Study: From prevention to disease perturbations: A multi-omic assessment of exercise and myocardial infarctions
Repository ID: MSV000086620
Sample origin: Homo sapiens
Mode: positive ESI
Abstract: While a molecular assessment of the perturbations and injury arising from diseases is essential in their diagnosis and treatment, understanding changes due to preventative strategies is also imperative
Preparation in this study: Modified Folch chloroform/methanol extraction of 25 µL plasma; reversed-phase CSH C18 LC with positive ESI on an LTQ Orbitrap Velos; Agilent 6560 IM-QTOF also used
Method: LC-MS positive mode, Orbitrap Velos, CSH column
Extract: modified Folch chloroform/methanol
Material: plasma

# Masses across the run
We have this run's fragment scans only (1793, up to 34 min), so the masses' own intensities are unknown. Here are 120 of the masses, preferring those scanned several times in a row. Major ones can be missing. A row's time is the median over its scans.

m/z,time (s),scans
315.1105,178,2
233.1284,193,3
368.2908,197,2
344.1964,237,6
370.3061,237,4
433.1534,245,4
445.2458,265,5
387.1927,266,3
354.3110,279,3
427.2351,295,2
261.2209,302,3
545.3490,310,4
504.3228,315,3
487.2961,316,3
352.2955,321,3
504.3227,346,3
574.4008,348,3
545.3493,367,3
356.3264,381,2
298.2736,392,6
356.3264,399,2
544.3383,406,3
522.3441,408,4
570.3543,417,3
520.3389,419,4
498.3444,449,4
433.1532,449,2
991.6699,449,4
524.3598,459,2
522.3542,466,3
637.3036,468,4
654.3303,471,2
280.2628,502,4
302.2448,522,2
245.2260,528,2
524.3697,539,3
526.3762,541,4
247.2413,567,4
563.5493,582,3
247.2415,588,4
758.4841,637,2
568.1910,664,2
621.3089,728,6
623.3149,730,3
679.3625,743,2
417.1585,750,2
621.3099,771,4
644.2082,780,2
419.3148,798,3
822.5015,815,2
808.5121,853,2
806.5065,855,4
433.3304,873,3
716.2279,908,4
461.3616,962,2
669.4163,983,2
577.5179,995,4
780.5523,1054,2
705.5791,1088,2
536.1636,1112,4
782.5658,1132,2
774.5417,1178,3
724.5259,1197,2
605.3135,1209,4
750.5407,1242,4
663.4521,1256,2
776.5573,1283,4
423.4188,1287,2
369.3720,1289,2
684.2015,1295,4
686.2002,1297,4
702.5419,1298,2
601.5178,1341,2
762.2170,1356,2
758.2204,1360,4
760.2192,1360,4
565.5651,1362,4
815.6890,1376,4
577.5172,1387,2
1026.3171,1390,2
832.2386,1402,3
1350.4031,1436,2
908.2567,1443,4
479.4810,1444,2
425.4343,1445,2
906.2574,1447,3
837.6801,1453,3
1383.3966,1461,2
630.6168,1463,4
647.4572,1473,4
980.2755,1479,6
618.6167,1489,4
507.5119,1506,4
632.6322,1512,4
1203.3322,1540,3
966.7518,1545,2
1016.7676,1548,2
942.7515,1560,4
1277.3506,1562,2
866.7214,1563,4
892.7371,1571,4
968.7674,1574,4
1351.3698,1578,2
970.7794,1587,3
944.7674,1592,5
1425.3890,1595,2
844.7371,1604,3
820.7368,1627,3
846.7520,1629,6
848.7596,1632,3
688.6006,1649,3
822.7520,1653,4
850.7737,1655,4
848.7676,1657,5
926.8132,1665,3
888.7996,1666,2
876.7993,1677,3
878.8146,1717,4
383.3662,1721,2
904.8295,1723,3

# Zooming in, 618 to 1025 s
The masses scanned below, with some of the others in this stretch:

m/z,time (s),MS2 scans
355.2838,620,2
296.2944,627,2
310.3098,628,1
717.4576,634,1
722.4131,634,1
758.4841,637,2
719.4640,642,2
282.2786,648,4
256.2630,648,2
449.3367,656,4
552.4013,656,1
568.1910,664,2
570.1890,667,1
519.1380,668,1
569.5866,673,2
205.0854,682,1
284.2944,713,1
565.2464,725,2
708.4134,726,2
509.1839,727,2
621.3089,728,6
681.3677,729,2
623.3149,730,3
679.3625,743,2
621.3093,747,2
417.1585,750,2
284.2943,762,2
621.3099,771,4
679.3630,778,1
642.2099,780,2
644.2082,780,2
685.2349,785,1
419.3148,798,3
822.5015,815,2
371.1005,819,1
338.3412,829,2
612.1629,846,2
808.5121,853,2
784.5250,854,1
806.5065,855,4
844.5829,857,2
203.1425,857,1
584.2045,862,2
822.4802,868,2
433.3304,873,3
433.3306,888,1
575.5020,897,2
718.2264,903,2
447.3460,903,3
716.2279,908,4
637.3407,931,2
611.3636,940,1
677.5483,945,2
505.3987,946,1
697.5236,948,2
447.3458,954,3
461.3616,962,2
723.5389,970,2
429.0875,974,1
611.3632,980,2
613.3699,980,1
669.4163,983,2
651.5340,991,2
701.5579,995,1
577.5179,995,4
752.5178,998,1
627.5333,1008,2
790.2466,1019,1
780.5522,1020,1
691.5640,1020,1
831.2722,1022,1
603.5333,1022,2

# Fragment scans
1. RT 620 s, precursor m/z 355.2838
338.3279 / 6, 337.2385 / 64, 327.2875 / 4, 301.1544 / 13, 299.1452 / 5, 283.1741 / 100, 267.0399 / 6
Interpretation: The ion is C21H39O4+. A better scan would help confirm this. Some main peaks are unassigned, so the spectrum may be mixed.

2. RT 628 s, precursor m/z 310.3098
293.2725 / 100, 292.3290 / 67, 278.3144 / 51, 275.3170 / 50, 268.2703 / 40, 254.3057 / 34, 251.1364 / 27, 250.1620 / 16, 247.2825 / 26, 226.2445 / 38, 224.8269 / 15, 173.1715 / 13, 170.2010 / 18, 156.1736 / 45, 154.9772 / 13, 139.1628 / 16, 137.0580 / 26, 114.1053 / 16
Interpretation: Best ion formula, uncertain: C20H40NO+.

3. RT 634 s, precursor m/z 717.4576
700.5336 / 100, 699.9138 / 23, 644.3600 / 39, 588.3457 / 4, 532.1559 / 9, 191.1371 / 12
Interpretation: Best ion formula, uncertain: C42H61N4O6+. A better scan would help confirm this. Some main peaks are unassigned, so the spectrum may be mixed.

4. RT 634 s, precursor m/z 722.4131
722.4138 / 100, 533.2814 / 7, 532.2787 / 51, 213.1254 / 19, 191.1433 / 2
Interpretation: Tentatively Antioxidant TH-1790, Cc1cc(C(C)(C)C)c(O)c(C)c1Cn1c(=O)n(Cc2c(C)cc(C(C)(C)C)c(O)c2C)c(=O)n(Cc2c(C)cc(C(C)(C)C)c(O)c2C)c1=O (C42H57N3O6, [M+Na]+). Estimated probability 0.57. Likely class: Benzene and substituted derivatives.
Ranked candidates for C42H57N3O6 [M+Na]+: Antioxidant TH-1790, Cc1cc(C(C)(C)C)c(O)c(C)c1Cn1c(=O)n(Cc2c(C)cc(C(C)(C)C)c(O)c2C)c(=O)n(Cc2c(C)cc(C(C)(C)C)c(O)c2C)c1=O, p=57%; CCc1cc(Cn2c(=O)n(Cc3cc(CC)c(O)c(C(C)(C)C)c3)c(=O)n(Cc3cc(CC)c(O)c(C(C)(C)C)c3)c2=O)cc(C(C)(C)C)c1O, p=4%; CC(C)c1cc(Cn2c(=O)n(Cc3cc(C(C)C)c(O)c(C(C)C)c3)c(=O)n(Cc3cc(C(C)C)c(O)c(C(C)C)c3)c2=O)cc(C(C)C)c1O, p=4%; something else, p=35%
Assigned peaks: m/z 191.1433 C13H19O+; m/z 213.1254 C13H18NaO+; m/z 722.4138 precursor

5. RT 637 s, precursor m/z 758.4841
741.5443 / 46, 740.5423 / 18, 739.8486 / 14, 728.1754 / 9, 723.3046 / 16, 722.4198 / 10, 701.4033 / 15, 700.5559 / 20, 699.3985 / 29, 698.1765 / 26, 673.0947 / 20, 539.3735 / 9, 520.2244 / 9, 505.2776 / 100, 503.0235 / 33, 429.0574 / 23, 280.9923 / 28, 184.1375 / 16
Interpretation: Best ion formula, uncertain: C44H64N5O6+. Another ion of the same compound would help confirm this. Some main peaks are unassigned, so the spectrum may be mixed.

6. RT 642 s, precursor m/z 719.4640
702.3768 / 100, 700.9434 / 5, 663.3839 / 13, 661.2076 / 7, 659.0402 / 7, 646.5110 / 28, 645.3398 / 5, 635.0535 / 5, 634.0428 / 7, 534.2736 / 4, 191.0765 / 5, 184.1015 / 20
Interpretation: Best ion formula, uncertain: C42H61N4O6+. What was isolated is the M+2 isotope of that ion.

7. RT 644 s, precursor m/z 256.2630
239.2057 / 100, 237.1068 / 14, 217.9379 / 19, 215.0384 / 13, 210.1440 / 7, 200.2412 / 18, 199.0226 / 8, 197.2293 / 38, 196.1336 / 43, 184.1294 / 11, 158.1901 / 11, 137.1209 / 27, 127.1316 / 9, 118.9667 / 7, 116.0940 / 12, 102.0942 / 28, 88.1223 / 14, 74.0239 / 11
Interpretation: Best ion formula, uncertain: C16H34NO+.

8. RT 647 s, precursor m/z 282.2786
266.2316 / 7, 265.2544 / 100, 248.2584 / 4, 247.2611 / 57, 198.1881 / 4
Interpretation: Best ion formula, uncertain: C18H36NO+.

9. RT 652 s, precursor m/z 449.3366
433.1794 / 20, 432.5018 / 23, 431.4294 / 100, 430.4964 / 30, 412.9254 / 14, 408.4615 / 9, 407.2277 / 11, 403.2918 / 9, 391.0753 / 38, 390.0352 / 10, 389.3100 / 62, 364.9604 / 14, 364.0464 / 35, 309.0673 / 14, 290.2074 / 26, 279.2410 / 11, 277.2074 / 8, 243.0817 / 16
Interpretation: Best ion formula, uncertain: C26H45N2O4+. A better scan would help confirm this. Some main peaks are unassigned, so the spectrum may be mixed.

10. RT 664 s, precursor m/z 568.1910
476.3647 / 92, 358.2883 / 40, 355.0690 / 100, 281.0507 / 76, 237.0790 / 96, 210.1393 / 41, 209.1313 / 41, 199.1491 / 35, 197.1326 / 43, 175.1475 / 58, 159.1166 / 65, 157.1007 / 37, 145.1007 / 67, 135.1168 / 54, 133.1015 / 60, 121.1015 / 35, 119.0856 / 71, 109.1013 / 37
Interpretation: By mass alone: 159.1166 C12H15+, 157.1007 C12H13+, 145.1007 C11H13+, 135.1168 C10H15+, 133.1015 C10H13+, 121.1015 C9H13+, 119.0856 C9H11+, 109.1013 C8H13+. No formula scored well. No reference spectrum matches.

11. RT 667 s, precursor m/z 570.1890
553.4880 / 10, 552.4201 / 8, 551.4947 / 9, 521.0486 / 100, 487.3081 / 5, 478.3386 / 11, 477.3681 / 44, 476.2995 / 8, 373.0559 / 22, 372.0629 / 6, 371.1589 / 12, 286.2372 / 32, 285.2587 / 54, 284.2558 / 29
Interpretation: Best ion formula, uncertain: C28H32N3O8S+. A better scan would help confirm this. Some main peaks are unassigned, so the spectrum may be mixed.

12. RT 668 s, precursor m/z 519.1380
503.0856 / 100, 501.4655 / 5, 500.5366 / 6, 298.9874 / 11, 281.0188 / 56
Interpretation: Reads as siloxane background ion. A better scan would help confirm this. Estimated probability 0.93.

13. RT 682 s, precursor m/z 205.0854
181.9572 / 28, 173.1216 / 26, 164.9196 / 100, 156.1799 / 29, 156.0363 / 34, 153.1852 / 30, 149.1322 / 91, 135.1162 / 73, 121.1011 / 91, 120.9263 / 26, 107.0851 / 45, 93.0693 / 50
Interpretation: The ion is C12H13O3+. A better scan would help confirm this.

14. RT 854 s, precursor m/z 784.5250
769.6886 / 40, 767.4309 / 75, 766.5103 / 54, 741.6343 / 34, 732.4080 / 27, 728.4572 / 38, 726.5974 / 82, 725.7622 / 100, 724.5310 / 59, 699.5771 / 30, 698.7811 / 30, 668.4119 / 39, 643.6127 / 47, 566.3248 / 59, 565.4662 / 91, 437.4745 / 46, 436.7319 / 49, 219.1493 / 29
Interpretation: Best ion formula, uncertain: C48H70N3O6+. Another ion of the same compound would help confirm this.

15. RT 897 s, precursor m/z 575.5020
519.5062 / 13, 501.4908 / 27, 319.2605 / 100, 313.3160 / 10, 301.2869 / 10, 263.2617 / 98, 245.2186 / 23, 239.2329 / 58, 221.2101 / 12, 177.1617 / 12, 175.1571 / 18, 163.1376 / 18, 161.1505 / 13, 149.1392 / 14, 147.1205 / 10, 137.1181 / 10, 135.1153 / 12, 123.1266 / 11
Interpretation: Best ion formula, uncertain: C37H67O4+. A better scan would help confirm this.

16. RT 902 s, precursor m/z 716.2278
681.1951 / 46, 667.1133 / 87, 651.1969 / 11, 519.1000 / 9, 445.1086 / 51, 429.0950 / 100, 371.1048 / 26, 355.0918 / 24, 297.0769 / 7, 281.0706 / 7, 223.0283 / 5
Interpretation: Reads as siloxane background ion. A better scan would help confirm this. Estimated probability 0.93.

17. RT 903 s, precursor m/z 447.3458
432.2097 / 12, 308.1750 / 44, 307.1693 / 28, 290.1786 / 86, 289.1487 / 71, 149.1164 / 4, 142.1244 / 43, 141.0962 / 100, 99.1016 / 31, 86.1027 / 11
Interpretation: Best ion formula, uncertain: C28H47O4+. A better scan would help confirm this. Some main peaks are unassigned, so the spectrum may be mixed.

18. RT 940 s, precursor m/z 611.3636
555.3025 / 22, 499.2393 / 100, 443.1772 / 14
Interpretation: Best ion formula, uncertain: C40H52O3P+. Estimated probability 0.66. Likely class: Benzene and substituted derivatives.
Ranked candidates for C40H51O3P [M+H]+: CC(C)(C)c1ccc(OP(Oc2ccc(-c3ccccc3)cc2)Oc2ccc(C(C)(C)C)cc2C(C)(C)C)c(C(C)(C)C)c1 (in silico), p=10%; something else, p=90%
Assigned peaks: m/z 443.1772 C28H28O3P+; m/z 499.2393 C32H36O3P+; m/z 555.3025 C36H44O3P+ (C4H8 lost)

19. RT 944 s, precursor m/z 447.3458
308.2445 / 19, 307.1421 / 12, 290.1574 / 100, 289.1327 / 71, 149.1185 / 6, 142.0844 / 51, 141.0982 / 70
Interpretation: Best ion formula, uncertain: C28H47O4+. A better scan would help confirm this. Some main peaks are unassigned, so the spectrum may be mixed.

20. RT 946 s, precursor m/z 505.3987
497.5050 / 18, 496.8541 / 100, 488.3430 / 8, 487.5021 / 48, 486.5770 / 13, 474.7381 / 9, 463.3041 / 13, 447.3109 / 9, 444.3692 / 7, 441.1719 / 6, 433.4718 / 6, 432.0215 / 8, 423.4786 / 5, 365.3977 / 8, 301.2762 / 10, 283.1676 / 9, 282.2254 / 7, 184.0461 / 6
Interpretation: Reads as siloxane background ion. A better scan would help confirm this. Estimated probability 0.93.

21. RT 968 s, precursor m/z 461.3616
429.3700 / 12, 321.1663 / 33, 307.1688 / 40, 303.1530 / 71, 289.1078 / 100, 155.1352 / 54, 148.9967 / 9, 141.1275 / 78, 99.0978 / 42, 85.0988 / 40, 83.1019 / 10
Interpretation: The ion is C29H49O4+. A better scan would help confirm this. Some main peaks are unassigned, so the spectrum may be mixed.

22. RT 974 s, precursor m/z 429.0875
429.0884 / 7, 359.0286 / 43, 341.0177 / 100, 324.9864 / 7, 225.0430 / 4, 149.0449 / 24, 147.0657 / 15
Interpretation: Reads as siloxane background ion. Estimated probability 0.95.

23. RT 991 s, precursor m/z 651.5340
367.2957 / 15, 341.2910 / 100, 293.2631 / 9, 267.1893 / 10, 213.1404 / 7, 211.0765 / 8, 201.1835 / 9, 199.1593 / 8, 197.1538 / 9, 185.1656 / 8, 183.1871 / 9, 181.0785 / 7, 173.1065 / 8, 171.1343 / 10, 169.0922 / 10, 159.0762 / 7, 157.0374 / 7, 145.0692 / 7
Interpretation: The ion is C43H71O4+. A better scan would help confirm this. Some main peaks are unassigned, so the spectrum may be mixed.

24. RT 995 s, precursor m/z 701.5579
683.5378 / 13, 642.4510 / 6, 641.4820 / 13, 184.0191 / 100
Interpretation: Best ion formula, uncertain: C39H78N2O6P+.

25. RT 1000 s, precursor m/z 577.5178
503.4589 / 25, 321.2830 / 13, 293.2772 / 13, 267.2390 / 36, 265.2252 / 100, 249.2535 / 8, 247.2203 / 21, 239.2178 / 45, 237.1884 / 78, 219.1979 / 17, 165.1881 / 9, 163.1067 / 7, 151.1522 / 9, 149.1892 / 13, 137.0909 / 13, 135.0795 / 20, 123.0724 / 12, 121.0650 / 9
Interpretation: The ion is C37H69O4+. A better scan would help confirm this.

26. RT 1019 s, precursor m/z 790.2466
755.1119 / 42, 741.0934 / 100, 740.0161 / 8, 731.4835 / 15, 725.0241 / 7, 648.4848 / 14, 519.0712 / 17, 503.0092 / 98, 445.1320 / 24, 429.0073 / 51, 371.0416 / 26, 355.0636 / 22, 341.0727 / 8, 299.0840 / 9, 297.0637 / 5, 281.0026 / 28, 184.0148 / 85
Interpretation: Reads as siloxane background ion. A better scan would help confirm this. Estimated probability 0.93.

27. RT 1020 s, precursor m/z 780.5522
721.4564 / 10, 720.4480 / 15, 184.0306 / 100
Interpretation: Probably PC 36:5, C44H78NO8P, as [M+H]+. Estimated probability 0.81.

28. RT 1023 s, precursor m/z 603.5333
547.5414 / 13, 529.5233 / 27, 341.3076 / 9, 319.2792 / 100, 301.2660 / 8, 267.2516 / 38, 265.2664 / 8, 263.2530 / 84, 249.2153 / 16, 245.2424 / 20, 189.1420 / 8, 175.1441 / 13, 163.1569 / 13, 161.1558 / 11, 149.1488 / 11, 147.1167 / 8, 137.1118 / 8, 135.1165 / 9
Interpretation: Best ion formula, uncertain: C39H71O4+. A better scan would help confirm this.

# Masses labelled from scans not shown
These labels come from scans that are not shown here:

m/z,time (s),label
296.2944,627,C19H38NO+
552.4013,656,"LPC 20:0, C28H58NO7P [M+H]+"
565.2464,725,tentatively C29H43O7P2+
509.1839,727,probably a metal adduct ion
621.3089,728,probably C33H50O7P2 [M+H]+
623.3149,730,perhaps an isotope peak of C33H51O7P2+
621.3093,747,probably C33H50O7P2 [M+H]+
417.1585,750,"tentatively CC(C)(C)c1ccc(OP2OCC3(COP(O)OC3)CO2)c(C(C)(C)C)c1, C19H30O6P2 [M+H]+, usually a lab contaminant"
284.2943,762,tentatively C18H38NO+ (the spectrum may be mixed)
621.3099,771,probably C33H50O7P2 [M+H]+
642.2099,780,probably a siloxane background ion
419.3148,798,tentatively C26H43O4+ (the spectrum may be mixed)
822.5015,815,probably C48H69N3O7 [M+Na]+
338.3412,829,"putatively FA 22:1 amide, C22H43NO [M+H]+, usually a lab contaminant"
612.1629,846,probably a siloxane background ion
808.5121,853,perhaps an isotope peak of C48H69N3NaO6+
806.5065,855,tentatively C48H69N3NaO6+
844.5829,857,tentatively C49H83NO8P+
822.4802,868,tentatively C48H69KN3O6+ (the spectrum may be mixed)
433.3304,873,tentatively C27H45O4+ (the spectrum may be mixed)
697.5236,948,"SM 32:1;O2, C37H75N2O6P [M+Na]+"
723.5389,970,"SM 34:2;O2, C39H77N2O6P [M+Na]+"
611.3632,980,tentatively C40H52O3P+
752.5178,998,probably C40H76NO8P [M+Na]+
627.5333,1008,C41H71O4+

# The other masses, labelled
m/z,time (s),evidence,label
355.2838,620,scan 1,probably C21H39O4+ (the spectrum may be mixed)
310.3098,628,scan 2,tentatively C20H40NO+
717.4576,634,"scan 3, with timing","probably [M+NH4]+ of the molecule that gives 722.4131 (tentatively Antioxidant TH-1790), usually a lab contaminant"
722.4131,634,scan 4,"tentatively Antioxidant TH-1790, C42H57N3O6 [M+Na]+, usually a lab contaminant"
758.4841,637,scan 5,tentatively C44H64N5O6+ (the spectrum may be mixed)
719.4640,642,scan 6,perhaps an isotope peak of C42H61N4O6+
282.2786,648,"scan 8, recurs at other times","tentatively C18H36NO+ (perhaps background, or a peak's tail)"
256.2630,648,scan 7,tentatively C16H34NO+
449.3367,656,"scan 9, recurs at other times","tentatively C26H45N2O4+ (the spectrum may be mixed) (perhaps background, or a peak's tail)"
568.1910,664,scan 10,no label
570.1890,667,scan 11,tentatively C28H32N3O8S+ (the spectrum may be mixed)
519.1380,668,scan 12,probably a siloxane background ion
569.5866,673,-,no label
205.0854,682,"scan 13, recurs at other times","probably C12H13O3+ (perhaps background, or a peak's tail)"
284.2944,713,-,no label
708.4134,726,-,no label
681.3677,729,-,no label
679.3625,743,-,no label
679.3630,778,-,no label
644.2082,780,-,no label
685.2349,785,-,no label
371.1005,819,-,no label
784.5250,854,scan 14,tentatively C48H70N3O6+
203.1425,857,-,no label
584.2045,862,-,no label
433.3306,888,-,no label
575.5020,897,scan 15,tentatively C37H67O4+
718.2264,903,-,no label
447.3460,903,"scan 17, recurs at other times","tentatively C28H47O4+ (the spectrum may be mixed) (perhaps background, or a peak's tail)"
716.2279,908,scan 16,probably a siloxane background ion
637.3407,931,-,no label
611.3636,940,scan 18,tentatively C40H52O3P+
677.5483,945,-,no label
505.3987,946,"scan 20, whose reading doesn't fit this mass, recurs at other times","no label (perhaps background, or a peak's tail)"
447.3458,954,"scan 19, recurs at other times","tentatively C28H47O4+ (the spectrum may be mixed) (perhaps background, or a peak's tail)"
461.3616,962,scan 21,probably C29H49O4+ (the spectrum may be mixed)
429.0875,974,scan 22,probably a siloxane background ion
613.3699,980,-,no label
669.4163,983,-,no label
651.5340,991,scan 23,probably C43H71O4+ (the spectrum may be mixed)
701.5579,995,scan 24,tentatively C39H78N2O6P+
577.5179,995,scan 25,probably C37H69O4+
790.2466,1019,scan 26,probably a siloxane background ion
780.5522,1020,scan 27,"likely PC 36:5, C44H78NO8P [M+H]+"
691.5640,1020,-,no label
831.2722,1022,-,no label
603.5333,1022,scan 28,tentatively C39H71O4+

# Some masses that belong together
- At 634 s, 2 masses probably come from one molecule, tentatively Antioxidant TH-1790 (C42H57N3O6), usually a lab contaminant: 722.4131 [M+Na]+ and 717.4576 [M+NH4]+.